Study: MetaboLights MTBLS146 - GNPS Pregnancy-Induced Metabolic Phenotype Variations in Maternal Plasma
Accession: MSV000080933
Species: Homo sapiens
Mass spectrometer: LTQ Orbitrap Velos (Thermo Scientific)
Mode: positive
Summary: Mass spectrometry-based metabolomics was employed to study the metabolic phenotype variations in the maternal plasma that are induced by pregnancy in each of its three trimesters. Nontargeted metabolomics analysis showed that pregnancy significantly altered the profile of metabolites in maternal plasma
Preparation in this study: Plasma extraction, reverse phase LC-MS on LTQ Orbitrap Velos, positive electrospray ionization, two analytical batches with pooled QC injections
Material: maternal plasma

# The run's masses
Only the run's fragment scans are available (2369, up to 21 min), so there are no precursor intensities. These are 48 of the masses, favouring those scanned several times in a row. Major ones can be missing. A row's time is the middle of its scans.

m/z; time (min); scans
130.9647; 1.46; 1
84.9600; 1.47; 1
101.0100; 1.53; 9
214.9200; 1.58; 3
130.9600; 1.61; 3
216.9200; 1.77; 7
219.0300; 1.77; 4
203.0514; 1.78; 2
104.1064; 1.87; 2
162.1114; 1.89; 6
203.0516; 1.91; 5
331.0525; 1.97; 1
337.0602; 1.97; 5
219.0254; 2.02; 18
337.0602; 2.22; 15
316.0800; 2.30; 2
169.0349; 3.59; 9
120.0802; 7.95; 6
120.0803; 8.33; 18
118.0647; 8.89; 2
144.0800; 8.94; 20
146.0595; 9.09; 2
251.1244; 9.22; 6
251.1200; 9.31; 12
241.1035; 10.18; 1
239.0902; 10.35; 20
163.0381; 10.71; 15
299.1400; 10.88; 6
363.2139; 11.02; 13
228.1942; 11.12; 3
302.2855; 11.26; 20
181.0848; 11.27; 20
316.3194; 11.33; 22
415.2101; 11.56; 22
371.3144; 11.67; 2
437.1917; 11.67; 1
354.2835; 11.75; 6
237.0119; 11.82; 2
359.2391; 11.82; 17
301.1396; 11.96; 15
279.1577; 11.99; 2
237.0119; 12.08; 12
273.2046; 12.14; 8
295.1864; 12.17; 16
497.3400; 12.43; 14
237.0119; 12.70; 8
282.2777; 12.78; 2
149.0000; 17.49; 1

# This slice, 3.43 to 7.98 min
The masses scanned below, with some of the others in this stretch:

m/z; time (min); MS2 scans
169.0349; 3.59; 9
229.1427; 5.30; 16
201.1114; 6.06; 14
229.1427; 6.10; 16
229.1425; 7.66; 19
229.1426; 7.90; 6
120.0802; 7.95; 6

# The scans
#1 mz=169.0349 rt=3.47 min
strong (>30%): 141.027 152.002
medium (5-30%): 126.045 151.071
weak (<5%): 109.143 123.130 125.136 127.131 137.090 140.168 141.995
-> Composition C5H5N4O3+; not identified further. A better scan would help confirm this. Much of the strong signal is not assigned to this ion.

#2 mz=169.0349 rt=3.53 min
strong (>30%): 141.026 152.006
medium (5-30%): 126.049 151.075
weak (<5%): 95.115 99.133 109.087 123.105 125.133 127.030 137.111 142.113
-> Best ion formula, uncertain: C5H5N4O3+. A better scan would help confirm this. Much of the strong signal is not assigned to this ion.

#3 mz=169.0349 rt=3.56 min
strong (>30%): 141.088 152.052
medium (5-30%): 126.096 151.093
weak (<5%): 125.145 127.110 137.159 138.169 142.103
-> Best ion formula, uncertain: C5H5N4O3+. A better scan would help confirm this. Much of the strong signal is not assigned to this ion.

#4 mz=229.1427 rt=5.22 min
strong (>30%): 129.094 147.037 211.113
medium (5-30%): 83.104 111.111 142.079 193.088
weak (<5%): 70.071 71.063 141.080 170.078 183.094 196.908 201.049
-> Best ion formula, uncertain: C12H21O4+. A better scan would help confirm this. Much of the strong signal is not assigned to this ion.

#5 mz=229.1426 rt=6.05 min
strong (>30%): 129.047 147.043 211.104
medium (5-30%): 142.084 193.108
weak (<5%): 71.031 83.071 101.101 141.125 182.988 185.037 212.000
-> Best ion formula, uncertain: C12H21O4+. A better scan would help confirm this. Much of the strong signal is not assigned to this ion.

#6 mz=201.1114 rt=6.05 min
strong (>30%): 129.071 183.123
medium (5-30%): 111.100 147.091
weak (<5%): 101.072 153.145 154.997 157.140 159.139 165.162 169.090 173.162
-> Best ion formula, uncertain: C10H17O4+. A better scan would help confirm this. Much of the strong signal is not assigned to this ion.

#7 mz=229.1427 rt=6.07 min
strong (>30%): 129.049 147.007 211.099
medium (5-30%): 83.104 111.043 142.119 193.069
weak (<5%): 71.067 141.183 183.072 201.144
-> Best ion formula, uncertain: C12H21O4+. A better scan would help confirm this. Much of the strong signal is not assigned to this ion.

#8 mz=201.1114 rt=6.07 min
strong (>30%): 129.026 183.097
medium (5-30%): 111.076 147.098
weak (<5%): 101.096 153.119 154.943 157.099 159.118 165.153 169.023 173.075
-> Best ion formula, uncertain: C10H17O4+. A better scan would help confirm this. Much of the strong signal is not assigned to this ion.

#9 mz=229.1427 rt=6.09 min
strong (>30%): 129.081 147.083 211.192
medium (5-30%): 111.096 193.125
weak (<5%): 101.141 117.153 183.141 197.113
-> Best ion formula, uncertain: C12H21O4+. A better scan would help confirm this. Much of the strong signal is not assigned to this ion.

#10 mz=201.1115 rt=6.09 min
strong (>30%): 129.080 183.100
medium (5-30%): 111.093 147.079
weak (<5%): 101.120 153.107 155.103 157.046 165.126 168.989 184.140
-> Best ion formula, uncertain: C10H17O4+. A better scan would help confirm this. Much of the strong signal is not assigned to this ion.

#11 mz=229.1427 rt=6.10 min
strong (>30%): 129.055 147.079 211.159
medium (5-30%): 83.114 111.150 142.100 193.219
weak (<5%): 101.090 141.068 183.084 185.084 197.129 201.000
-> Best ion formula, uncertain: C12H21O4+. A better scan would help confirm this. Much of the strong signal is not assigned to this ion.

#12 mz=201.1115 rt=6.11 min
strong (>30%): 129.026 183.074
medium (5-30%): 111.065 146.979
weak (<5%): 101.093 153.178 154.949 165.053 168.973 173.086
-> Best ion formula, uncertain: C10H17O4+. A better scan would help confirm this. Much of the strong signal is not assigned to this ion.

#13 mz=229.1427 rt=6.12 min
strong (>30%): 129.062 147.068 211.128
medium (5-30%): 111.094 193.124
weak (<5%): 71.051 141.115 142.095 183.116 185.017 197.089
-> Ion C12H21O4+, likely [M+H]+ of C12H20O4; structure open. Much of the strong signal is not assigned to this ion.

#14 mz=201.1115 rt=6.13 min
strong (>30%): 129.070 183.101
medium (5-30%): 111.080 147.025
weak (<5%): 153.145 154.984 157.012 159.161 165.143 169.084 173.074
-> Best ion formula, uncertain: C10H17O4+. A better scan would help confirm this.
Annotated peaks: m/z 111.080 C7H11O+ | m/z 129.070 C10H9+ | m/z 183.101 C10H15O3+

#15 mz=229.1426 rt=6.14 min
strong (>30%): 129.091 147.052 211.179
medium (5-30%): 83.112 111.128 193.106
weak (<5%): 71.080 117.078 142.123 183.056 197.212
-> Best ion formula, uncertain: C12H21O4+. A better scan would help confirm this. Much of the strong signal is not assigned to this ion.

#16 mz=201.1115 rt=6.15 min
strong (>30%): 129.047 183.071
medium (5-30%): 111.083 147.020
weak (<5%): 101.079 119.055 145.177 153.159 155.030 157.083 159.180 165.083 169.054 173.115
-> Best ion formula, uncertain: C10H17O4+. A better scan would help confirm this. Much of the strong signal is not assigned to this ion.

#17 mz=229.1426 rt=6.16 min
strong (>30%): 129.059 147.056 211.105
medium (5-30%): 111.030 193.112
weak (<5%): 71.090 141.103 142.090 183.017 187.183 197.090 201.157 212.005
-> Composition C12H21O4+; not identified further. A better scan would help confirm this. Much of the strong signal is not assigned to this ion.

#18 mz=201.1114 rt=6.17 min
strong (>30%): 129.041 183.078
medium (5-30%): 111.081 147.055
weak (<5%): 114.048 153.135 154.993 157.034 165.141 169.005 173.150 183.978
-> Best ion formula, uncertain: C10H17O4+. A better scan would help confirm this. Much of the strong signal is not assigned to this ion.

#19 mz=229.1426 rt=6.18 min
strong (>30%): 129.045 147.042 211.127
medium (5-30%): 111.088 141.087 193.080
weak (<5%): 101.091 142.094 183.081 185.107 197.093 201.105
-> Best ion formula, uncertain: C12H21O4+. A better scan would help confirm this. Much of the strong signal is not assigned to this ion.

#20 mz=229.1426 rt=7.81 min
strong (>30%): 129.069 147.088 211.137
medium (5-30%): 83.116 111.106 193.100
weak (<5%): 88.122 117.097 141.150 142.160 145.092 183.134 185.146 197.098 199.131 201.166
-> Best ion formula, uncertain: C12H21O4+. A better scan would help confirm this. Much of the strong signal is not assigned to this ion.

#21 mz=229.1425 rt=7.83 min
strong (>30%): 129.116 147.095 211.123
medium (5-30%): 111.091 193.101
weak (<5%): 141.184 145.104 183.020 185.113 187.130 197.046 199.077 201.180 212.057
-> Best ion formula, uncertain: C12H21O4+. A better scan would help confirm this. Much of the strong signal is not assigned to this ion.

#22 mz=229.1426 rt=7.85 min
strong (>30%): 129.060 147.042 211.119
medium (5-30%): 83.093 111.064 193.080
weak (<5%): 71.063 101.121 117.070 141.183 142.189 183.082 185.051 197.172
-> Best ion formula, uncertain: C12H21O4+. A better scan would help confirm this. Much of the strong signal is not assigned to this ion.

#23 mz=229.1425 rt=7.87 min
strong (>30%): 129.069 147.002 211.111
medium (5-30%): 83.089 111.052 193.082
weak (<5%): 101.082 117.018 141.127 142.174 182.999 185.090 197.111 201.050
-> Best ion formula, uncertain: C12H21O4+. A better scan would help confirm this. Much of the strong signal is not assigned to this ion.

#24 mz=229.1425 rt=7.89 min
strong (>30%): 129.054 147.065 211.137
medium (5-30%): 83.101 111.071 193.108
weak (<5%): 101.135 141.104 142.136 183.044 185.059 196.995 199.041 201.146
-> Best ion formula, uncertain: C12H21O4+. A better scan would help confirm this. Much of the strong signal is not assigned to this ion.

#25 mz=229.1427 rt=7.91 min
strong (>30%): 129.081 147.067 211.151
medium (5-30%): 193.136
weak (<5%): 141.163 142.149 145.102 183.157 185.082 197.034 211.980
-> Best ion formula, uncertain: C12H21O4+. A better scan would help confirm this. Much of the strong signal is not assigned to this ion.

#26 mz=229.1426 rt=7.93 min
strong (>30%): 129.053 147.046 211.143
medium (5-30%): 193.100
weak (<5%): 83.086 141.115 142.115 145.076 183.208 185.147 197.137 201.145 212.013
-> Best ion formula, uncertain: C12H21O4+. A better scan would help confirm this. Much of the strong signal is not assigned to this ion.

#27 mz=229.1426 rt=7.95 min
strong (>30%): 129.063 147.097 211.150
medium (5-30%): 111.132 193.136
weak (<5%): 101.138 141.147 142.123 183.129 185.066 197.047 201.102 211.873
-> Best ion formula, uncertain: C12H21O4+. A better scan would help confirm this. Much of the strong signal is not assigned to this ion.

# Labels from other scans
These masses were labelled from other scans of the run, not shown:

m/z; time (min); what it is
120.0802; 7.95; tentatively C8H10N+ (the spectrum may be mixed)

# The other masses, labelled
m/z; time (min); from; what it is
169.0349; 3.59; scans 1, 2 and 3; probably C5H5N4O3+ (the spectrum may be mixed)
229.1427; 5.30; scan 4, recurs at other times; tentatively C12H21O4+ (the spectrum may be mixed) (perhaps background, or a peak's tail)
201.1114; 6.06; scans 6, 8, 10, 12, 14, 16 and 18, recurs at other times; tentatively C10H17O4+ (the spectrum may be mixed) (perhaps background, or a peak's tail)
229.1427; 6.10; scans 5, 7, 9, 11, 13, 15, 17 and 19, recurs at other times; probably C12H20O4 [M+H]+ (the spectrum may be mixed) (perhaps background, or a peak's tail)
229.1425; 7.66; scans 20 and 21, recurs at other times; tentatively C12H21O4+ (the spectrum may be mixed) (perhaps background, or a peak's tail)
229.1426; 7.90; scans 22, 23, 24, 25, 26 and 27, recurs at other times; tentatively C12H21O4+ (the spectrum may be mixed) (perhaps background, or a peak's tail)